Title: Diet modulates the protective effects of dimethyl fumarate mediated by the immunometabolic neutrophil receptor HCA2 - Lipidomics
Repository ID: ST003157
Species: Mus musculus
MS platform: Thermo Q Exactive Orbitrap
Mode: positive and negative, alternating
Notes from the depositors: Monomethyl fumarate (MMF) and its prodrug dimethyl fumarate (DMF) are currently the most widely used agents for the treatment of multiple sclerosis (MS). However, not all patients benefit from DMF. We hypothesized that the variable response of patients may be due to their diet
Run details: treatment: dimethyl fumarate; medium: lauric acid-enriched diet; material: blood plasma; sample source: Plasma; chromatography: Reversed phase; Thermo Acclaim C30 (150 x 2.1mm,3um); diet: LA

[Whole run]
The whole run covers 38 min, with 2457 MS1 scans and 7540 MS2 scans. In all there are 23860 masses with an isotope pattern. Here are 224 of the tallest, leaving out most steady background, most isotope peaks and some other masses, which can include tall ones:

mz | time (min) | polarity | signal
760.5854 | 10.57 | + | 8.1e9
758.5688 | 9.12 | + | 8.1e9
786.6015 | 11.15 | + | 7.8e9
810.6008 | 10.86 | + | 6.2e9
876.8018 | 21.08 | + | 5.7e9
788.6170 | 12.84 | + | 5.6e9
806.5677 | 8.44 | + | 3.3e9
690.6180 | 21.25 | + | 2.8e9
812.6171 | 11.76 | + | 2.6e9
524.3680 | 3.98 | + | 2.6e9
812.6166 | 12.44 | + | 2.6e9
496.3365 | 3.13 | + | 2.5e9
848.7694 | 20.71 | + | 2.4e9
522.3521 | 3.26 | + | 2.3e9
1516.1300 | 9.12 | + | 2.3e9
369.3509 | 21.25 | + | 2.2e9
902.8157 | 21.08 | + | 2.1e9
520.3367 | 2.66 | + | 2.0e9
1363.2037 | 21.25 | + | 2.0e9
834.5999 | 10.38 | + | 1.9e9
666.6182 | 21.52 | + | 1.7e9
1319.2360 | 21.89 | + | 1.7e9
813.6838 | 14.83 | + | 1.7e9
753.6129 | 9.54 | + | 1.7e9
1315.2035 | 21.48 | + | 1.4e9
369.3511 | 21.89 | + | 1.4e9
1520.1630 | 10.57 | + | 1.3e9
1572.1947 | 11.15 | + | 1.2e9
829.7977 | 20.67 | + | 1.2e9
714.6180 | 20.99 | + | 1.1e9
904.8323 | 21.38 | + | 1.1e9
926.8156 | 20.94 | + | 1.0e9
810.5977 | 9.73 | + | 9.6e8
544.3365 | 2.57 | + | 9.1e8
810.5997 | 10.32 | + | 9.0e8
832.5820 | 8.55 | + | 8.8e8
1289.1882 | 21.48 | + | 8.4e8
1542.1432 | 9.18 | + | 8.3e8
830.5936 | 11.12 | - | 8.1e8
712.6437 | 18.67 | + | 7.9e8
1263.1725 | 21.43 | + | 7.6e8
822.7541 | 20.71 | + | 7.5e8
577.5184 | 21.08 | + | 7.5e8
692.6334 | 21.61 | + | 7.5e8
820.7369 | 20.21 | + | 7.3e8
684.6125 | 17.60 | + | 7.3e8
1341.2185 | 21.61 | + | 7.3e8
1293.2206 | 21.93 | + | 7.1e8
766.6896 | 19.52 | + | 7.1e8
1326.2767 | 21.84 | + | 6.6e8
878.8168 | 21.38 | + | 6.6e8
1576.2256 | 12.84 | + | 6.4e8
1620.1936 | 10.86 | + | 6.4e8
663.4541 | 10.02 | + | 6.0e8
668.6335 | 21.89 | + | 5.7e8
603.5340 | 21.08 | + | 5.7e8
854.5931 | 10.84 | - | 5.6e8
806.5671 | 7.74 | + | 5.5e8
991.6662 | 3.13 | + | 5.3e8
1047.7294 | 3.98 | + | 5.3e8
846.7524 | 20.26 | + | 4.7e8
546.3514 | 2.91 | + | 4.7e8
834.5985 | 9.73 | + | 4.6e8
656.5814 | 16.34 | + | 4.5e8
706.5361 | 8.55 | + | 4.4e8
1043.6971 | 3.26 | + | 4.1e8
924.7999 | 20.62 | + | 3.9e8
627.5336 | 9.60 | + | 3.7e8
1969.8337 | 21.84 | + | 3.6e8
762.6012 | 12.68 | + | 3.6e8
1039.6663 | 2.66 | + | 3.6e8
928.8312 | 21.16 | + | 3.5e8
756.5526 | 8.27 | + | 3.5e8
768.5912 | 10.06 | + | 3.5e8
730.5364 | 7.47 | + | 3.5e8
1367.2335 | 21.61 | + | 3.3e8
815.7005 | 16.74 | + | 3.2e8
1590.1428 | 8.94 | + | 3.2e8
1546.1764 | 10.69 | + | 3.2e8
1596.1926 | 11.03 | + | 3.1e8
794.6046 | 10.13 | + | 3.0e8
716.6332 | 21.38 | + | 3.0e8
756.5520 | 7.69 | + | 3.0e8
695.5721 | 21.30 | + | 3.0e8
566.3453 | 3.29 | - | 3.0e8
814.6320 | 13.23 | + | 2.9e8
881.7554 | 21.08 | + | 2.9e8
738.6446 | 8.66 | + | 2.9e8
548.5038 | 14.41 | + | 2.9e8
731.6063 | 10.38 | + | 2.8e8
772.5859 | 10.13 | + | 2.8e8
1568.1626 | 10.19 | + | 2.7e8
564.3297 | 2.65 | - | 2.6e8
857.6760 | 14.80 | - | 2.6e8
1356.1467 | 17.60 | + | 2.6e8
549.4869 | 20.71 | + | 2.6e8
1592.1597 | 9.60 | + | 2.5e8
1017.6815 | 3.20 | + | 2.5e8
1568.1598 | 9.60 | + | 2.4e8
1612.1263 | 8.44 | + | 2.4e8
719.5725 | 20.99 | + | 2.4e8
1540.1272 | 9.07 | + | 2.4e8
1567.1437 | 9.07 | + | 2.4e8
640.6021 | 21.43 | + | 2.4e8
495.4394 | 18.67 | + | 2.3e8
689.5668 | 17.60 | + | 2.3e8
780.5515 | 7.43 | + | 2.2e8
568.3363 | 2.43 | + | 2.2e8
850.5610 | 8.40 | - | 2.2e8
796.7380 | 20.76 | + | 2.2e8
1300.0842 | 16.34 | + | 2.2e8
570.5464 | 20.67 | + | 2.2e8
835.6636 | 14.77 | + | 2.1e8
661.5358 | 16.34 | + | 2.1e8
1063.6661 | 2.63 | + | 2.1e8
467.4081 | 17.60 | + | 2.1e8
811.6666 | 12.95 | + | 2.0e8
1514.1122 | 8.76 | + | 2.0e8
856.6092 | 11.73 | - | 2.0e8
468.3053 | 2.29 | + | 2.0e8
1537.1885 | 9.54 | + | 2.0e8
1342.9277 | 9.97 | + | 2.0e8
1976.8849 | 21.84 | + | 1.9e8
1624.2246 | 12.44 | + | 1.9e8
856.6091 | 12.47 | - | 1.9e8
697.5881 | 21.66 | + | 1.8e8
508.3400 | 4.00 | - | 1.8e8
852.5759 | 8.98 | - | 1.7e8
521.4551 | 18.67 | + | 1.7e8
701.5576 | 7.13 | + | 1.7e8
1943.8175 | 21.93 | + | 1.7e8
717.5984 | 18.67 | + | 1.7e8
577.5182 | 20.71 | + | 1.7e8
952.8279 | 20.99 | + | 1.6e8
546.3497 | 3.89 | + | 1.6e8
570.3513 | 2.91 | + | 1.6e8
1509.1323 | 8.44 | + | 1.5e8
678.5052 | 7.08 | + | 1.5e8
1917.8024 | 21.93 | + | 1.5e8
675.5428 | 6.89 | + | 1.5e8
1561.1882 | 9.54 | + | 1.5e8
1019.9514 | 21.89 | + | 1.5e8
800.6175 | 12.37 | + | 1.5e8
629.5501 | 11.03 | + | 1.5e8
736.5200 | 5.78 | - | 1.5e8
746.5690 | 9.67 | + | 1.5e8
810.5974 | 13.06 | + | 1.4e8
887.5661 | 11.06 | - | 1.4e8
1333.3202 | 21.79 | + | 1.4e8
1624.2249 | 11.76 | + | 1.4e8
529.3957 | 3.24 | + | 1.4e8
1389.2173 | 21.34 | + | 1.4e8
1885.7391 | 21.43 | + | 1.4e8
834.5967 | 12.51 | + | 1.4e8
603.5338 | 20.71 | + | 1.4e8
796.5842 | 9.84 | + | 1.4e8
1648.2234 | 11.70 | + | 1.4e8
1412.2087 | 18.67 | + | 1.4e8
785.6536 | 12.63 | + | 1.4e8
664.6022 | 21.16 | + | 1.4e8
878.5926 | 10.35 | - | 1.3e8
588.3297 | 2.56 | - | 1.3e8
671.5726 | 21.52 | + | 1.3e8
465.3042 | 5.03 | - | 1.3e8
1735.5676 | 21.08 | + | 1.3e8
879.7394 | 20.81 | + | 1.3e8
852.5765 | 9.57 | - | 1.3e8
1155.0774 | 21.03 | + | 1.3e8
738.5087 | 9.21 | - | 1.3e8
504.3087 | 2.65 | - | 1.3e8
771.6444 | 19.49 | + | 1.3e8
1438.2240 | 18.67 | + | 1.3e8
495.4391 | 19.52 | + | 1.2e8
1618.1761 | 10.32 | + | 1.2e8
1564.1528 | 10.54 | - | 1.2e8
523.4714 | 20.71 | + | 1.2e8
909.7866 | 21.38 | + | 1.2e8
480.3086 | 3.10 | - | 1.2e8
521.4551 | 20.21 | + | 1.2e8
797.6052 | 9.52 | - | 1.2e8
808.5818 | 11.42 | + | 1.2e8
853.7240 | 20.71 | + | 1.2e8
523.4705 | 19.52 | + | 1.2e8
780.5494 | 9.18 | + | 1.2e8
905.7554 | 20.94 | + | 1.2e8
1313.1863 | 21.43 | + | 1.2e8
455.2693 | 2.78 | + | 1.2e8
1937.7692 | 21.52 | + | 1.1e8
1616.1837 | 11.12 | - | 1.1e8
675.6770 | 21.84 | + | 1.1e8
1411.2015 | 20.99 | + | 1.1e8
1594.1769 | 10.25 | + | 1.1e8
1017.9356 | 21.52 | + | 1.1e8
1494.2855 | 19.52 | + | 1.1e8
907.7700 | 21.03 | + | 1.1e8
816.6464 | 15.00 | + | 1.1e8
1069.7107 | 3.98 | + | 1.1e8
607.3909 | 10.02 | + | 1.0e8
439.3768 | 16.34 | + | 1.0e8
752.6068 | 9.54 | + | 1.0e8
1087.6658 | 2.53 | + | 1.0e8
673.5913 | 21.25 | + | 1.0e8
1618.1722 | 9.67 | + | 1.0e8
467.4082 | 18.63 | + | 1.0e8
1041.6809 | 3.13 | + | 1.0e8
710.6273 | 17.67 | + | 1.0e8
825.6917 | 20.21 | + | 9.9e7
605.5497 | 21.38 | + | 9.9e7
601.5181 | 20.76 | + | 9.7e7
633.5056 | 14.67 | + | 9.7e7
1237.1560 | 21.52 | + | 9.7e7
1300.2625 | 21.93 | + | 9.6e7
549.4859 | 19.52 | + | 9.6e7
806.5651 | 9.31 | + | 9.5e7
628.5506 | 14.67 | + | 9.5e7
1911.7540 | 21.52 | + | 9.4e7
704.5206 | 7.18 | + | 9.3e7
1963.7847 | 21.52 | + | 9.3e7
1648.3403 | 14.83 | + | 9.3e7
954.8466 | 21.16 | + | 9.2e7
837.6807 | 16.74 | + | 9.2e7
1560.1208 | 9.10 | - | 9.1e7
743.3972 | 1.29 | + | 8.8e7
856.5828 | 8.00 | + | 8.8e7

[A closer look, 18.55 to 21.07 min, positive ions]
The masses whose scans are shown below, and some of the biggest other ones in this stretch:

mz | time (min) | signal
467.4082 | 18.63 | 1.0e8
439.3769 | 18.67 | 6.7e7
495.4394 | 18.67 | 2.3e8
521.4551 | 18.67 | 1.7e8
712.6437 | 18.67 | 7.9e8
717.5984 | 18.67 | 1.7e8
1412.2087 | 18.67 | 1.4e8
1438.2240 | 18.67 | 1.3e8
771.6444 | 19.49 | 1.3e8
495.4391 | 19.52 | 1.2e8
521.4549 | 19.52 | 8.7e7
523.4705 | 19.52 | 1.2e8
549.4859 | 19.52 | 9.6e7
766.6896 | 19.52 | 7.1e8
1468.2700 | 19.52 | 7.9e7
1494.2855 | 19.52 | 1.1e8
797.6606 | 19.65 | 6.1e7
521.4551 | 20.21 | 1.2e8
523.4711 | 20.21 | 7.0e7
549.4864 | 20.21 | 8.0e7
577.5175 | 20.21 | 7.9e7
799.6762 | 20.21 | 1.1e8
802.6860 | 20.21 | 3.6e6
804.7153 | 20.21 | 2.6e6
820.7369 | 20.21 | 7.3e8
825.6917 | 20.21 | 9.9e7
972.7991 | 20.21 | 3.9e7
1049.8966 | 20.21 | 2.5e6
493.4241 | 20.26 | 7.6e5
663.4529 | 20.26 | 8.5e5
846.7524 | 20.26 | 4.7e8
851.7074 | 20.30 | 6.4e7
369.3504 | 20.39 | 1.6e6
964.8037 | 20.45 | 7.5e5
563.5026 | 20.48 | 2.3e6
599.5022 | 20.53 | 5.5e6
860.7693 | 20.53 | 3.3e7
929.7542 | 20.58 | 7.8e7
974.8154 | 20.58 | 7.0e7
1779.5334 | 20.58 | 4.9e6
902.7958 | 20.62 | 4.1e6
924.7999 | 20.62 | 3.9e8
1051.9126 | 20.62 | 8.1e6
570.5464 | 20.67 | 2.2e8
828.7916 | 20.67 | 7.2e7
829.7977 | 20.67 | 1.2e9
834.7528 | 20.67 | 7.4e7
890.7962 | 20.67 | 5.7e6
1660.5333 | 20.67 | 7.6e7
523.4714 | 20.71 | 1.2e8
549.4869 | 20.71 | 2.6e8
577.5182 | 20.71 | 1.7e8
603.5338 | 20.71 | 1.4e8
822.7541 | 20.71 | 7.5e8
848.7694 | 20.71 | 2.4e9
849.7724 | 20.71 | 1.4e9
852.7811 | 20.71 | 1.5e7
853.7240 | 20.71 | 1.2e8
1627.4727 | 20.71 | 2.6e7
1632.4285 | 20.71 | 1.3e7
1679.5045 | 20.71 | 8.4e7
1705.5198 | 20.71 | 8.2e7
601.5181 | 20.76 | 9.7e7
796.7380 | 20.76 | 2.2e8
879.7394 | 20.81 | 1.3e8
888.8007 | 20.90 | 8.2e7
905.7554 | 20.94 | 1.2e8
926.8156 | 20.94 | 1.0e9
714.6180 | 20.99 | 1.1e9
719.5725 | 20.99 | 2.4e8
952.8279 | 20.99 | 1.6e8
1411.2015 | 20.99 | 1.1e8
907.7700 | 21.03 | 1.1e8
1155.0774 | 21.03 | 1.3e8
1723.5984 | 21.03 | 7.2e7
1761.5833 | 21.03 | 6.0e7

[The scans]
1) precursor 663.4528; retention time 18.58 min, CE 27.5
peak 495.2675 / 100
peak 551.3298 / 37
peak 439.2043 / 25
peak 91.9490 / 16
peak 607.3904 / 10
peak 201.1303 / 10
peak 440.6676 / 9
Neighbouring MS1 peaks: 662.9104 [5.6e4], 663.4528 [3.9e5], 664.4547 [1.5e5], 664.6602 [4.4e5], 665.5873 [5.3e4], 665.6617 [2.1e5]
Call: [M+H]+ of C42H63O4P; probably Tris(2,4-di-tert-butylphenyl)phosphate, CC(C)(C)c1ccc(OP(=O)(Oc2ccc(C(C)(C)C)cc2C(C)(C)C)Oc2ccc(C(C)(C)C)cc2C(C)(C)C)c(C(C)(C)C)c1 or a near isomer. Confidence 0.74. Likely class: Organic phosphoric acids and derivatives.
Fragment ions: 607.3904 C38H56O4P+ (C4H8 lost) | 551.3298 C34H48O4P+ | 495.2675 C30H40O4P+ | 439.2043 C26H32O4P+
Chance of each structure for C42H63O4P [M+H]+: Tris(2,4-di-tert-butylphenyl)phosphate, CC(C)(C)c1ccc(OP(=O)(Oc2ccc(C(C)(C)C)cc2C(C)(C)C)Oc2ccc(C(C)(C)C)cc2C(C)(C)C)c(C(C)(C)C)c1 48% | tris(3,5-ditert-butylphenyl) phosphate, CC(C)(C)c1cc(OP(=O)(Oc2cc(C(C)(C)C)cc(C(C)(C)C)c2)Oc2cc(C(C)(C)C)cc(C(C)(C)C)c2)cc(C(C)(C)C)c1 4% | none of these 48%

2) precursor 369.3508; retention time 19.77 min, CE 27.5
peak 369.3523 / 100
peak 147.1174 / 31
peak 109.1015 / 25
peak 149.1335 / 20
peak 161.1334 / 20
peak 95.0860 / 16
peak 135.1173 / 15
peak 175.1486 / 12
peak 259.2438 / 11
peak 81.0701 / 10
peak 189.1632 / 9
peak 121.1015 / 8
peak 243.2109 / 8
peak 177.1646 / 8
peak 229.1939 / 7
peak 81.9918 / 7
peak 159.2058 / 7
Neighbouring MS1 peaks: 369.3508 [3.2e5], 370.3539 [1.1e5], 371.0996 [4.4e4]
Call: Composition C27H45+; not identified further. Confidence 1.00. Likely class: Steroids and steroid derivatives.
Fragment ions: 369.3523 precursor | 259.2438 C19H31+ | 243.2109 C18H27+ | 229.1939 C17H25+ | 189.1632 C14H21+ | 177.1646 C13H21+ | 175.1486 C13H19+ | 161.1334 C12H17+ | 149.1335 C11H17+ | 147.1174 C11H15+ | 135.1173 C10H15+ | 121.1015 C9H13+ | 109.1015 C8H13+ | 95.0860 C7H11+ | 81.0701 C6H9+

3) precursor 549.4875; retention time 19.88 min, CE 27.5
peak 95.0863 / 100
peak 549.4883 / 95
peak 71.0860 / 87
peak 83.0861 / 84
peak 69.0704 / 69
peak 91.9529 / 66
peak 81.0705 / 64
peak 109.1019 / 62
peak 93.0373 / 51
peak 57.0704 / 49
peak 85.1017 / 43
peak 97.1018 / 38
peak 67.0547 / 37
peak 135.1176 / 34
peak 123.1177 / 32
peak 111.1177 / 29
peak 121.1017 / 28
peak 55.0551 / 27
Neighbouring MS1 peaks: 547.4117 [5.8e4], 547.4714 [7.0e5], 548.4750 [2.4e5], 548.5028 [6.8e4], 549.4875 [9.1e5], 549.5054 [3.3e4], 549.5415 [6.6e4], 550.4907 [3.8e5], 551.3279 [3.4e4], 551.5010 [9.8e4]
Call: C35H65O4+; most likely C35H66O5 as [M+H-H2O]+. No structure assigned. Confidence 0.93. Likely class: Glycerolipids.
Fragment ions: 549.4883 precursor | 135.1176 C10H15+ | 123.1177 C9H15+ | 121.1017 C9H13+ | 111.1177 C8H15+ | 109.1019 C8H13+ | 97.1018 C7H13+ | 95.0863 C7H11+ | 85.1017 C6H13+ | 83.0861 C6H11+ | 81.0705 C6H9+ | 71.0860 C5H11+ | 69.0704 C5H9+ | 67.0547 C5H7+ | 57.0704 C4H9+ | 55.0551 C4H7+

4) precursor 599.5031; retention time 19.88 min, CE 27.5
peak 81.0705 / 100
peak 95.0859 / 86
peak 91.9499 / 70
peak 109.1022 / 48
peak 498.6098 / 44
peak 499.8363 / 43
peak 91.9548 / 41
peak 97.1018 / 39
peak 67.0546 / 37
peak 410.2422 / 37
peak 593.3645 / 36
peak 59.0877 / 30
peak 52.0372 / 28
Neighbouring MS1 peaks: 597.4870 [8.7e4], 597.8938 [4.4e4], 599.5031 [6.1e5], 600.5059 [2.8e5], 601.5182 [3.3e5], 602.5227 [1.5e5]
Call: Tentative composition C39H67O4+.

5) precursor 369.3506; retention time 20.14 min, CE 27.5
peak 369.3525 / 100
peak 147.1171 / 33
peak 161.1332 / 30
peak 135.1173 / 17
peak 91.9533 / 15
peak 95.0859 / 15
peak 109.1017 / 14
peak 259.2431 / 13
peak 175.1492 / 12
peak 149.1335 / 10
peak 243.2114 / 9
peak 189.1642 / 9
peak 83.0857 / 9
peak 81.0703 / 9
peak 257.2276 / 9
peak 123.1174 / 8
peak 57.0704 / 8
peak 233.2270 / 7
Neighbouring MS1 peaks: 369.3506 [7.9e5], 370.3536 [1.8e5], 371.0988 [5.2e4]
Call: Composition C27H45+; not identified further. Confidence 1.00.
Fragment ions: 369.3525 precursor | 259.2431 C19H31+ | 257.2276 C19H29+ | 243.2114 C18H27+ | 233.2270 C17H29+ | 189.1642 C14H21+ | 175.1492 C13H19+ | 161.1332 C12H17+ | 149.1335 C11H17+ | 147.1171 C11H15+ | 135.1173 C10H15+ | 123.1174 C9H15+ | 109.1017 C8H13+ | 95.0859 C7H11+ | 83.0857 C6H11+ | 81.0703 C6H9+ | 57.0704 C4H9+

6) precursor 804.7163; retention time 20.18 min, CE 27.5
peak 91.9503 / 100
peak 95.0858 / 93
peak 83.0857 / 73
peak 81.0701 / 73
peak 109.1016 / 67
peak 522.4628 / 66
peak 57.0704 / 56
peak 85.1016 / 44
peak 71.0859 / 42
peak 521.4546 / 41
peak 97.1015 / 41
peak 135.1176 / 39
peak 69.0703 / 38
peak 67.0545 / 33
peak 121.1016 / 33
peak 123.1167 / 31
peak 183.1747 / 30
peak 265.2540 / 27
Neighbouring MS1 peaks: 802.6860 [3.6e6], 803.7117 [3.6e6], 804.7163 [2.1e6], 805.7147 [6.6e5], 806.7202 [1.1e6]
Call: Composition C51H95O6+; not identified further. Confidence 0.94. Likely class: Glycerolipids. The selected precursor is its M+1 isotope peak.

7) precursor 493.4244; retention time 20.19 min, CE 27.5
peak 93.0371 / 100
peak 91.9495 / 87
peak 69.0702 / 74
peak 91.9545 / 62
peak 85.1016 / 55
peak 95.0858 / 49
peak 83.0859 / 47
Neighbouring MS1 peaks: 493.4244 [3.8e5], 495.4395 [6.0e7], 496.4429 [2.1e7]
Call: Tentative composition C31H57O4+. Much of the strong signal is not assigned to this ion.

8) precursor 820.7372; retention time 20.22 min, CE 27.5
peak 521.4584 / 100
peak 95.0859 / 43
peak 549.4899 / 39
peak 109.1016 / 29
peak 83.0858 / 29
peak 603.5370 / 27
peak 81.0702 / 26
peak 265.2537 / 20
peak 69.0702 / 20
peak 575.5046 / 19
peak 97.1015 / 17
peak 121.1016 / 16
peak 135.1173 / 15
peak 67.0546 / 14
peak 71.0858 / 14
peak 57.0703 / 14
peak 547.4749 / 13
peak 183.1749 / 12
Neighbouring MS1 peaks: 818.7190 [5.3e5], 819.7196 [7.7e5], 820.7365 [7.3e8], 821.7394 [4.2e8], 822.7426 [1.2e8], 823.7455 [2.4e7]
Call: Level 3: TG 48:2 | C51H94O6 | [M+NH4]+.
Fragment ions: 603.5370 C39H71O4+ | 575.5046 C37H67O4+ | 549.4899 C35H65O4+ | 547.4749 C35H63O4+ | 521.4584 C33H61O4+ | 265.2537 C18H33O+ | 183.1749 C12H23O+ | 135.1173 C10H15+ | 121.1016 C9H13+ | 109.1016 C8H13+ | 97.1015 C7H13+ | 95.0859 C7H11+ | 83.0858 C6H11+ | 81.0702 C6H9+ | 71.0858 C5H11+ | 69.0702 C5H9+ | 67.0546 C5H7+ | 57.0703 C4H9+

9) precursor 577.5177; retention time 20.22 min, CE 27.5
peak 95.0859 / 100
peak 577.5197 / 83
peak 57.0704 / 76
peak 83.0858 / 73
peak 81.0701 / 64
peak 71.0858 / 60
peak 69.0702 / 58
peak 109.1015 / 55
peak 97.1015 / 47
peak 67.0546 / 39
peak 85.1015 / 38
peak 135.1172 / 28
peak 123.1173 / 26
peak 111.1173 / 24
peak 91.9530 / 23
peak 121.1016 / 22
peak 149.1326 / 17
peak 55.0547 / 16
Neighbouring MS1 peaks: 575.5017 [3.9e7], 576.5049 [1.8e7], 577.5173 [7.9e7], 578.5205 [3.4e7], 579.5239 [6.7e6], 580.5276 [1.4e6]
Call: Composition C37H69O4+; not identified further. Confidence 1.00. Likely class: Glycerolipids.
Fragment ions: 577.5197 precursor | 149.1326 C11H17+ | 135.1172 C10H15+ | 123.1173 C9H15+ | 121.1016 C9H13+ | 111.1173 C8H15+ | 109.1015 C8H13+ | 97.1015 C7H13+ | 95.0859 C7H11+ | 85.1015 C6H13+ | 83.0858 C6H11+ | 81.0701 C6H9+ | 71.0858 C5H11+ | 69.0702 C5H9+ | 67.0546 C5H7+ | 57.0704 C4H9+ | 55.0547 C4H7+

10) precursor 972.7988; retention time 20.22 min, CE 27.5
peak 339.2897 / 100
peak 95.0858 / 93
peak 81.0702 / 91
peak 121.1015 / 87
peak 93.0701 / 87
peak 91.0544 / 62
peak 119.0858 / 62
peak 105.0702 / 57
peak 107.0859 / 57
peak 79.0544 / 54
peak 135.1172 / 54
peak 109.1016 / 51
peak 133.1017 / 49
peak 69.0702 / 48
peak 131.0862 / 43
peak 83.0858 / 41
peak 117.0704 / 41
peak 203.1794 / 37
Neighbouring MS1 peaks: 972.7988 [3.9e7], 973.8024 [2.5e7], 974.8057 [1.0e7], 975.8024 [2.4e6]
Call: triacylglycerol; TG 60:10; C63H102O6; [M+NH4]+.
Fragment ions: 339.2897 C21H39O3+ | 203.1794 C15H23+ | 135.1172 C10H15+ | 133.1017 C10H13+ | 131.0862 C10H11+ | 121.1015 C9H13+ | 119.0858 C9H11+ | 117.0704 C9H9+ | 109.1016 C8H13+ | 107.0859 C8H11+ | 105.0702 C8H9+ | 95.0858 C7H11+ | 93.0701 C7H9+ | 91.0544 C7H7+ | 83.0858 C6H11+ | 81.0702 C6H9+ | 79.0544 C6H7+ | 69.0702 C5H9+

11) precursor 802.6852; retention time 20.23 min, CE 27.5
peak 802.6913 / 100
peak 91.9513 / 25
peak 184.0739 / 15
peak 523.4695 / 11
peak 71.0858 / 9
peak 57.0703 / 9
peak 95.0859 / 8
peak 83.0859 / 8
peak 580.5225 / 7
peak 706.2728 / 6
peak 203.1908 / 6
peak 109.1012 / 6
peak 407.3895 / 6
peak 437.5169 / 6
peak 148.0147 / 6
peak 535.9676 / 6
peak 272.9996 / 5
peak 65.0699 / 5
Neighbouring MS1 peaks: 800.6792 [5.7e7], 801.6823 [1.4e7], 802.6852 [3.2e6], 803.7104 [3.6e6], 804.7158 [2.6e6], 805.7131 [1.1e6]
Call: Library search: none. No confident formula. Small ions: 95.0859 C7H11+, 83.0859 C6H11+, 71.0858 C5H11+, 57.0703 C4H9+.

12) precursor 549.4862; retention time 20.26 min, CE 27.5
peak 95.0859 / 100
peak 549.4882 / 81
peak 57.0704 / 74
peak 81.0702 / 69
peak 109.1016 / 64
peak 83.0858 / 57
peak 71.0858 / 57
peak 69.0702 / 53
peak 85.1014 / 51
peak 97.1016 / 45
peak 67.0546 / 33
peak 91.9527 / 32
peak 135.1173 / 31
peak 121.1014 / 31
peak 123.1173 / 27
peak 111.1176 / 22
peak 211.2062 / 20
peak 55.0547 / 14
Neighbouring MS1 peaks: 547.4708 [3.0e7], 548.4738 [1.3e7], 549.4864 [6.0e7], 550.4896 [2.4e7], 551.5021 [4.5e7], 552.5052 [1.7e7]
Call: C35H65O4+; most likely C35H66O5 as [M+H-H2O]+. No structure assigned. Confidence 0.96. Likely class: Glycerolipids.
Fragment ions: 549.4882 precursor | 211.2062 C14H27O+ | 135.1173 C10H15+ | 123.1173 C9H15+ | 121.1014 C9H13+ | 111.1176 C8H15+ | 109.1016 C8H13+ | 97.1016 C7H13+ | 95.0859 C7H11+ | 85.1014 C6H13+ | 83.0858 C6H11+ | 81.0702 C6H9+ | 71.0858 C5H11+ | 69.0702 C5H9+ | 67.0546 C5H7+ | 57.0704 C4H9+ | 55.0547 C4H7+

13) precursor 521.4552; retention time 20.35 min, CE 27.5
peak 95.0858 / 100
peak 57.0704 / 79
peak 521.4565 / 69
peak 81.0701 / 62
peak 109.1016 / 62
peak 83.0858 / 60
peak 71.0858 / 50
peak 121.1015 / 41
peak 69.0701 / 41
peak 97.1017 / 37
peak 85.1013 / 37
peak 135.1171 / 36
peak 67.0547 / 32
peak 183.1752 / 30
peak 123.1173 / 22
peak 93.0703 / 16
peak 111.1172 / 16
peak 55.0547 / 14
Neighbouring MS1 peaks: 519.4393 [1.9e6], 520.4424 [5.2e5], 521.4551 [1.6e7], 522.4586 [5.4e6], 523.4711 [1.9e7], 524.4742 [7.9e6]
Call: C33H61O4+; most likely C33H62O5 as [M+H-H2O]+. No structure assigned. Confidence 0.97. Likely class: Glycerolipids.
Fragment ions: 521.4565 precursor | 183.1752 C12H23O+ | 135.1171 C10H15+ | 123.1173 C9H15+ | 121.1015 C9H13+ | 111.1172 C8H15+ | 109.1016 C8H13+ | 97.1017 C7H13+ | 95.0858 C7H11+ | 93.0703 C7H9+ | 85.1013 C6H13+ | 83.0858 C6H11+ | 81.0701 C6H9+ | 71.0858 C5H11+ | 69.0701 C5H9+ | 67.0547 C5H7+ | 57.0704 C4H9+ | 55.0547 C4H7+

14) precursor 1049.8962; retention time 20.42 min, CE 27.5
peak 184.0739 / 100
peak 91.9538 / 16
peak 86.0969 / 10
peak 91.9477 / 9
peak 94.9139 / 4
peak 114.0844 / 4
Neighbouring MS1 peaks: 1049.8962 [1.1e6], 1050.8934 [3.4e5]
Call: Tentative composition C63H122N2O7P+. Confidence 0.61.
Fragment ions: 184.0739 C5H15NO4P+ | 86.0969 C5H12N+

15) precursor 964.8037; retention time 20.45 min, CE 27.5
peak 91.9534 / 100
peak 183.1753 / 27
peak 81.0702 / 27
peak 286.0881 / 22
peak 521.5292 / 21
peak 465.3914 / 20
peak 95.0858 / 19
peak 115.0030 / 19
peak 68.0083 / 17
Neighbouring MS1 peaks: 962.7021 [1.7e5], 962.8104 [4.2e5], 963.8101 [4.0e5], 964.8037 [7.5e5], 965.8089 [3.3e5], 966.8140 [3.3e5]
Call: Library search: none. No confident formula. Small ions: 115.0030 C4H3O4+, 95.0858 C7H11+, 81.0702 C6H9+.

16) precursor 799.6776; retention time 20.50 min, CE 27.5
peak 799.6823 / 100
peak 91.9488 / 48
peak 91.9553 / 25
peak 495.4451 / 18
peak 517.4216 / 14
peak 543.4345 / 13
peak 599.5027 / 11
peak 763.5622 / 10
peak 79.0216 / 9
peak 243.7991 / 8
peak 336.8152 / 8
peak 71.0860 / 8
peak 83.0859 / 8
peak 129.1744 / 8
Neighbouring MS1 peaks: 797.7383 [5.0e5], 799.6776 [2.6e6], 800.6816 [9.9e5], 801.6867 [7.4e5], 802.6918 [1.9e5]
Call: Composition C49H92NaO6+; not identified further. This ion alone may not settle the call.

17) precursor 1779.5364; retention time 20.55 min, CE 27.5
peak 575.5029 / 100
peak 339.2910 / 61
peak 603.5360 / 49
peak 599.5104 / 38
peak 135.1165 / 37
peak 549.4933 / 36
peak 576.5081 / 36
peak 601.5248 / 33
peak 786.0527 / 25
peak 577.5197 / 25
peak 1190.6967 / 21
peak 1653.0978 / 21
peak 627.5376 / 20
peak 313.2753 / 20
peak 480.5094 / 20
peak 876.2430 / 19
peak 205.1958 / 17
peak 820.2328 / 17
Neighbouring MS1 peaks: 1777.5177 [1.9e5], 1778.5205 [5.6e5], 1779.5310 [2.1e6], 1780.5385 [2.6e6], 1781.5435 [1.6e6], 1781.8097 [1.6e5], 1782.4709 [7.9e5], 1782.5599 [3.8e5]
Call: Composition C114H204NO12+; not identified further. This ion alone may not settle the call. Much of the strong signal is not assigned to this ion.

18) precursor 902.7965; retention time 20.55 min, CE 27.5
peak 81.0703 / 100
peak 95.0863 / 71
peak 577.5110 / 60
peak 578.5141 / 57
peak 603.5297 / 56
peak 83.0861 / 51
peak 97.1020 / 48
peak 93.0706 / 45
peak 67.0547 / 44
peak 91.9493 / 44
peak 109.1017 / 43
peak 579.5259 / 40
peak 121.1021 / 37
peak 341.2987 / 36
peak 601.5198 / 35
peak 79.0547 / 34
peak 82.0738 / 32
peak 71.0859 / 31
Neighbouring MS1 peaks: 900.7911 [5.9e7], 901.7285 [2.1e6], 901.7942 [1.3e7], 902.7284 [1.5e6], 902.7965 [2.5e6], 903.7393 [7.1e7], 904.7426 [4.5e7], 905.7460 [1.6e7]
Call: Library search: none. No confident formula. Small ions: 121.1021 C9H13+, 109.1017 C8H13+, 97.1020 C7H13+, 95.0863 C7H11+, 93.0706 C7H9+, 83.0861 C6H11+, 81.0703 C6H9+, 79.0547 C6H7+, 71.0859 C5H11+, 67.0547 C5H7+.

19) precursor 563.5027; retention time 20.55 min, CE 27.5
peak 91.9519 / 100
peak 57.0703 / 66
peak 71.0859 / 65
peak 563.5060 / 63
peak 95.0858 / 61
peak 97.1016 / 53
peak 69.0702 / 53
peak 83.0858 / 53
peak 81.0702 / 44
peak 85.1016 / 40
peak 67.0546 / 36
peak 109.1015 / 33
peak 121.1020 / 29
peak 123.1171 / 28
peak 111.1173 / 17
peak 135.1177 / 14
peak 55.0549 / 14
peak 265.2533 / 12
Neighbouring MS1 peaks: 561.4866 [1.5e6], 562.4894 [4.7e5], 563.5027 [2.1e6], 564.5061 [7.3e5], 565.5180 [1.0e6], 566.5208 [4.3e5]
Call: Tentative composition C36H67O4+. Confidence 0.61.
Fragment ions: 563.5060 precursor | 265.2533 C18H33O+ | 135.1177 C10H15+ | 123.1171 C9H15+ | 121.1020 C9H13+ | 111.1173 C8H15+ | 109.1015 C8H13+ | 97.1016 C7H13+ | 95.0858 C7H11+ | 85.1016 C6H13+ | 83.0858 C6H11+ | 81.0702 C6H9+ | 71.0859 C5H11+ | 69.0702 C5H9+ | 67.0546 C5H7+ | 57.0703 C4H9+ | 55.0549 C4H7+

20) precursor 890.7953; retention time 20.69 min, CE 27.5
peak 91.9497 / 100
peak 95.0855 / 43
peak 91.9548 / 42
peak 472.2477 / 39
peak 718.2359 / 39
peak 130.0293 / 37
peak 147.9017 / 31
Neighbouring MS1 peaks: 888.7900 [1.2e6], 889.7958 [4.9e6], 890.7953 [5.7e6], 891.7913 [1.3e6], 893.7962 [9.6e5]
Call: Tentative composition C56H106NO6+. The selected precursor is its M+2 isotope peak.

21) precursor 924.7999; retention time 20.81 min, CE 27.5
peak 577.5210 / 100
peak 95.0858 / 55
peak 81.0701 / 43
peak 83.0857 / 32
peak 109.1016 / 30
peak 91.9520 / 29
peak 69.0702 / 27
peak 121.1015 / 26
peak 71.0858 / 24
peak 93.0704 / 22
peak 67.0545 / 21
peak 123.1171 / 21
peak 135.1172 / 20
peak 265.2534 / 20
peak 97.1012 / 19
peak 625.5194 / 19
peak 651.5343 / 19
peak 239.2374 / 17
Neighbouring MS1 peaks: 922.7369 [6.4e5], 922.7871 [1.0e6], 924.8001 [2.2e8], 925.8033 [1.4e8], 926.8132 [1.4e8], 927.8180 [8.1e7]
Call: Level 3: TG 56:6 | C59H102O6 | [M+NH4]+.
Fragment ions: 651.5343 C43H71O4+ | 625.5194 C41H69O4+ | 577.5210 C37H69O4+ | 265.2534 C18H33O+ | 239.2374 C16H31O+ | 135.1172 C10H15+ | 123.1171 C9H15+ | 121.1015 C9H13+ | 109.1016 C8H13+ | 97.1012 C7H13+ | 95.0858 C7H11+ | 93.0704 C7H9+ | 83.0857 C6H11+ | 81.0701 C6H9+ | 71.0858 C5H11+ | 69.0702 C5H9+ | 67.0545 C5H7+

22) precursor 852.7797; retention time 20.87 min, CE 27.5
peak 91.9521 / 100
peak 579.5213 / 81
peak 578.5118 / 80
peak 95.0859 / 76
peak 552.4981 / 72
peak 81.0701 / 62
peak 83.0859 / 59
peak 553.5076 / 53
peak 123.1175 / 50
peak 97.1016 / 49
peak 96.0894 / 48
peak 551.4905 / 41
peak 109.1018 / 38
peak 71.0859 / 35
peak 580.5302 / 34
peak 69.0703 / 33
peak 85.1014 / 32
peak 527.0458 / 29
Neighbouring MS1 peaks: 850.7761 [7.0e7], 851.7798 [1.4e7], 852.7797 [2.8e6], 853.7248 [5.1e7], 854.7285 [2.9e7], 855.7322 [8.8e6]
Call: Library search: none. No confident formula. Small ions: 123.1175 C9H15+, 109.1018 C8H13+, 97.1016 C7H13+, 95.0859 C7H11+, 85.1014 C6H13+, 83.0859 C6H11+, 81.0701 C6H9+, 71.0859 C5H11+, 69.0703 C5H9+.

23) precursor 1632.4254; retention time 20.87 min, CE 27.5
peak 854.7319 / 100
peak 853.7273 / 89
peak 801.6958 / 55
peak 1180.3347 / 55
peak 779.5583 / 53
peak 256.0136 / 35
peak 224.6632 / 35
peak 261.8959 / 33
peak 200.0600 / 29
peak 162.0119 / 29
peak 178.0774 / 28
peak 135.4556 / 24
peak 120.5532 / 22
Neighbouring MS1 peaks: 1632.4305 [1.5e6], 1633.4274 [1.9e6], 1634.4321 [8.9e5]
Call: Composition C102H192NaO12+; not identified further. This ion alone may not settle the call. Much of the strong signal is not assigned to this ion.

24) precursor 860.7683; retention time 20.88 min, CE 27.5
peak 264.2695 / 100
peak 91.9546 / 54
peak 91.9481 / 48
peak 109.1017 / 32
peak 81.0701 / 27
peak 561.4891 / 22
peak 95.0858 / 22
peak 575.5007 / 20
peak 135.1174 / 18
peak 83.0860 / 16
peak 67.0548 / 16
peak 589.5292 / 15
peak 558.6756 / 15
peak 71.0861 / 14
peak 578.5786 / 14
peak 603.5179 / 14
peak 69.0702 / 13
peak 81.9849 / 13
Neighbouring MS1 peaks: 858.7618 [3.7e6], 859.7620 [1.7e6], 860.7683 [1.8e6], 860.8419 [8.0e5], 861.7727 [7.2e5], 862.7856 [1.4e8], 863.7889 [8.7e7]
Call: Tentative composition C54H102NO6+. Confidence 0.71.
Fragment ions: 575.5007 C37H67O4+ | 561.4891 C36H65O4+ | 264.2695 C18H34N+ | 135.1174 C10H15+ | 109.1017 C8H13+ | 95.0858 C7H11+ | 83.0860 C6H11+ | 81.0701 C6H9+ | 71.0861 C5H11+ | 69.0702 C5H9+ | 67.0548 C5H7+

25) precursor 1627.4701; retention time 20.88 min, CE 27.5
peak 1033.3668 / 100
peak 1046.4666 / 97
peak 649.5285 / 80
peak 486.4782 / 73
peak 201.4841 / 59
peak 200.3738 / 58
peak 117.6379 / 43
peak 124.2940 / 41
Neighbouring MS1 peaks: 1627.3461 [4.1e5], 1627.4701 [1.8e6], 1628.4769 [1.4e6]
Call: Composition C102H196NO12+; not identified further. This ion alone may not settle the call. Much of the strong signal is not assigned to this ion.

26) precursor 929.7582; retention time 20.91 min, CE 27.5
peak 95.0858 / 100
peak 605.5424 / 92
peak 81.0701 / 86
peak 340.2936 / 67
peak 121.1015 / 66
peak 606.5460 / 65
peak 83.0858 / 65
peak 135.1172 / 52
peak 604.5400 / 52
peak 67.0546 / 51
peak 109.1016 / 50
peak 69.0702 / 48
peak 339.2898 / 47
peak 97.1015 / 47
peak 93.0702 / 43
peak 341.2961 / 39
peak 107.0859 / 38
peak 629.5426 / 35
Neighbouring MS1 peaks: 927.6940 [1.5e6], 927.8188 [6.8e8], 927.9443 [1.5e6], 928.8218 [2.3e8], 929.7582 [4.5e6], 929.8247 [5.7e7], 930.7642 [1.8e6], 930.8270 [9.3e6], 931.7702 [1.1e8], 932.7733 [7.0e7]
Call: Comes out with scan 21, and together they fit one molecule, C59H102O6, as [M+NH4]+ there and [M+Na]+ here. So this ion is probably C59H102NaO6+.
Fragment ions: 135.1172 C10H15+ | 121.1015 C9H13+ | 109.1016 C8H13+ | 107.0859 C8H11+ | 97.1015 C7H13+ | 95.0858 C7H11+ | 93.0702 C7H9+ | 83.0858 C6H11+ | 81.0701 C6H9+ | 69.0702 C5H9+ | 67.0546 C5H7+

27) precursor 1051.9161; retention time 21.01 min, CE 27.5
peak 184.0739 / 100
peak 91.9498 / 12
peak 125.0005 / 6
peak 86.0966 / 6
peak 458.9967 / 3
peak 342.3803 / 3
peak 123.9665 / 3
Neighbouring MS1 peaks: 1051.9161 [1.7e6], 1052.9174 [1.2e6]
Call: C63H124N2O7P+; most likely C63H120NO7P as [M+NH4]+. No structure assigned. Confidence 0.72.
Fragment ions: 184.0739 C5H15NO4P+ | 125.0005 C2H6O4P+ | 86.0966 C5H12N+
Chance of each structure for C63H123N2O7P [M+H]+: CCCCCCCCC=CCCCCCCCCCCCCCC(=O)OC(C=CCCCCCCCCCCCCC)C(COP(=O)([O-])OCC[N+](C)(C)C)NC(=O)CCCCCCCCCCCCCCC 6% | CCCCCCCCC=CCCCCCCCCCCCC(=O)OC(C=CCCCCCCCCCCCCC)C(COP(=O)([O-])OCC[N+](C)(C)C)NC(=O)CCCCCCCCCCCCCCCCC 4% | none of these 90%

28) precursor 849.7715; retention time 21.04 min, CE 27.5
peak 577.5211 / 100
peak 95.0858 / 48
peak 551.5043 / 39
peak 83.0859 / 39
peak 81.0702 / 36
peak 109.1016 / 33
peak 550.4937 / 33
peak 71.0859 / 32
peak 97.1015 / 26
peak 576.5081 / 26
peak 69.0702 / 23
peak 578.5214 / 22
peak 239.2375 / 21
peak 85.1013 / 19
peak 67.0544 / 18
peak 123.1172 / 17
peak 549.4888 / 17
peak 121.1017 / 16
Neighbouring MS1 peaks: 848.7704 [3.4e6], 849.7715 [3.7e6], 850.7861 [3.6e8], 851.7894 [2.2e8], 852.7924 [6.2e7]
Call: Composition C53H102NO6+; not identified further. Confidence 0.97. Likely class: Glycerolipids. The selected precursor is its M+1 isotope peak.

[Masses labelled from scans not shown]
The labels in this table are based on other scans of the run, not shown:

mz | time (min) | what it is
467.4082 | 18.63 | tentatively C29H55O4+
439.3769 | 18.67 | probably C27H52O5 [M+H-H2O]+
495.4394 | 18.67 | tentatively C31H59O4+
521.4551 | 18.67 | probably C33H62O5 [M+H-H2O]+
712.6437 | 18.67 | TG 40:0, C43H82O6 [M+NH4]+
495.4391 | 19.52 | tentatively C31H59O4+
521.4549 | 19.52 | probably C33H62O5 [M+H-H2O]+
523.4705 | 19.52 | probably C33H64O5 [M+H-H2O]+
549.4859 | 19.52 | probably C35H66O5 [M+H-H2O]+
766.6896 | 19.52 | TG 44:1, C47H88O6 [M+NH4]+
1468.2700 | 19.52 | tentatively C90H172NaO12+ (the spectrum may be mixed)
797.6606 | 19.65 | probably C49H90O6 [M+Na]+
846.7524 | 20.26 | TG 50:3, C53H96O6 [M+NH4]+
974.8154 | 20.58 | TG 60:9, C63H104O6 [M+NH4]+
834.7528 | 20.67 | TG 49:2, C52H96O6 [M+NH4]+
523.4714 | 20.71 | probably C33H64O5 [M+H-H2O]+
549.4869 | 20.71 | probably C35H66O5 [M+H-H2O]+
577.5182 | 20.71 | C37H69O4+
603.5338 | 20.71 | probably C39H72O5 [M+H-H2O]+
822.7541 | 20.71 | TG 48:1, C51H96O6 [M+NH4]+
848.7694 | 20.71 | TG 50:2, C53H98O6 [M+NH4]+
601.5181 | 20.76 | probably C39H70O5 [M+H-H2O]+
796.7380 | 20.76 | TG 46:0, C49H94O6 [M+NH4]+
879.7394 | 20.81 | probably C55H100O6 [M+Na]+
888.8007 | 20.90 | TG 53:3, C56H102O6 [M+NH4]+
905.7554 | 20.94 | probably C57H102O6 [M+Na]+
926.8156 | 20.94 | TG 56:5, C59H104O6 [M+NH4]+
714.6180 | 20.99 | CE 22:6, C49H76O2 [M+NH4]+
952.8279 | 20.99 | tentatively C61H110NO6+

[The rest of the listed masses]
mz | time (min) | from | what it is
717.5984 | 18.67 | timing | probably [M+Na]+ of the molecule that gives 712.6437 (TG 40:0)
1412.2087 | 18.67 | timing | probably [2M+Na]+ of the molecule that gives 712.6437 (TG 40:0)
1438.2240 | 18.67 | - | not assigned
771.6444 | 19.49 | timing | probably [M+Na]+ of the molecule that gives 766.6896 (TG 44:1)
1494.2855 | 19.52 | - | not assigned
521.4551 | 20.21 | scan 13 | probably C33H62O5 [M+H-H2O]+
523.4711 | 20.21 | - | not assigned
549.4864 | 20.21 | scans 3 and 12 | probably C35H66O5 [M+H-H2O]+
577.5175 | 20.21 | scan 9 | C37H69O4+
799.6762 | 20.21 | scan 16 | probably C49H92NaO6+
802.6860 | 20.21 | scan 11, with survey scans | probably an isotope peak of 799.6762
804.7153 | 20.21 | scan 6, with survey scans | probably an isotope peak of 803.7108
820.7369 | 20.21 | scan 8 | TG 48:2, C51H94O6 [M+NH4]+
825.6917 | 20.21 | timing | probably [M+Na]+ of the molecule that gives 820.7369 (TG 48:2)
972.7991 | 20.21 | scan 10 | TG 60:10, C63H102O6 [M+NH4]+
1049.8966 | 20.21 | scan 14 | tentatively C63H122N2O7P+
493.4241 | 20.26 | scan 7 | tentatively C31H57O4+ (the spectrum may be mixed)
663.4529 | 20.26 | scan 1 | likely Tris(2,4-di-tert-butylphenyl)phosphate or an isomer, C42H63O4P [M+H]+, usually a lab contaminant
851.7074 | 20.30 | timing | probably [M+Na]+ of the molecule that gives 846.7524 (TG 50:3)
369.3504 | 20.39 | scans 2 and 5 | C27H45+
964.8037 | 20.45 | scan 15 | not assigned
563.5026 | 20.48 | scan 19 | tentatively C36H67O4+
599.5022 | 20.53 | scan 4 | tentatively C39H67O4+
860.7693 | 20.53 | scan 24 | tentatively C54H102NO6+
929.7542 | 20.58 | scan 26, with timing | probably [M+Na]+ of the molecule that gives 924.7999 (TG 56:6)
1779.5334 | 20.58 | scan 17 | probably C114H204NO12+ (the spectrum may be mixed)
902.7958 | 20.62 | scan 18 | not assigned
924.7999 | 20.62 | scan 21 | TG 56:6, C59H102O6 [M+NH4]+
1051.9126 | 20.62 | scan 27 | probably C63H120NO7P [M+NH4]+
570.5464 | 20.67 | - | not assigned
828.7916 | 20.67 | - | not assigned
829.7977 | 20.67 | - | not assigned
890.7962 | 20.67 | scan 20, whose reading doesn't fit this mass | not assigned
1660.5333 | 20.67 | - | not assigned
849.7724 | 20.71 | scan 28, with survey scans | probably an isotope peak of 848.7694
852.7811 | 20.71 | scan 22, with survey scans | probably an isotope peak of 848.7694
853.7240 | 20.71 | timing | probably [M+Na]+ of the molecule that gives 848.7694 (TG 50:2)
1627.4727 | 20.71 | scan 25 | probably C102H196NO12+ (the spectrum may be mixed)
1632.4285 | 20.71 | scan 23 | probably C102H192NaO12+ (the spectrum may be mixed)
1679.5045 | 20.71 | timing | probably [2M+NH4]+ of the molecule that gives 848.7694 (TG 50:2)
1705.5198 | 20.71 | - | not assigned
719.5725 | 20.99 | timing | probably [M+Na]+ of the molecule that gives 714.6180 (CE 22:6)
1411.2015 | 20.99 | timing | probably [2M+NH4]+ of the molecule that gives 714.6180 (CE 22:6)
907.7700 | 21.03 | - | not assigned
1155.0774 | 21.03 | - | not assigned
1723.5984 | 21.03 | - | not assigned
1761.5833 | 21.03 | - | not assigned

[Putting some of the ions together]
- At 18.67 min, 3 masses probably come from one molecule, TG 40:0 (C43H82O6): 712.6437 [M+NH4]+, 717.5984 [M+Na]+ and 1412.2087 [2M+Na]+.
- At 19.52 min, 2 masses probably come from one molecule, TG 44:1 (C47H88O6): 766.6896 [M+NH4]+ and 771.6444 [M+Na]+.
- At 20.21 min, 2 masses probably come from one molecule, TG 48:2 (C51H94O6): 820.7369 [M+NH4]+ and 825.6917 [M+Na]+.
- At 20.26 min, 2 masses probably come from one molecule, TG 50:3 (C53H96O6): 846.7524 [M+NH4]+ and 851.7074 [M+Na]+.
- At 20.62 min, 2 masses probably come from one molecule, TG 56:6 (C59H102O6): 924.7999 [M+NH4]+ and 929.7542 [M+Na]+.
- At 20.71 min, 3 masses probably come from one molecule, TG 50:2 (C53H98O6): 848.7694 [M+NH4]+, 853.7240 [M+Na]+ and 1679.5045 [2M+NH4]+.
- At 20.99 min, 3 masses probably come from one molecule, CE 22:6 (C49H76O2): 714.6180 [M+NH4]+, 719.5725 [M+Na]+ and 1411.2015 [2M+NH4]+.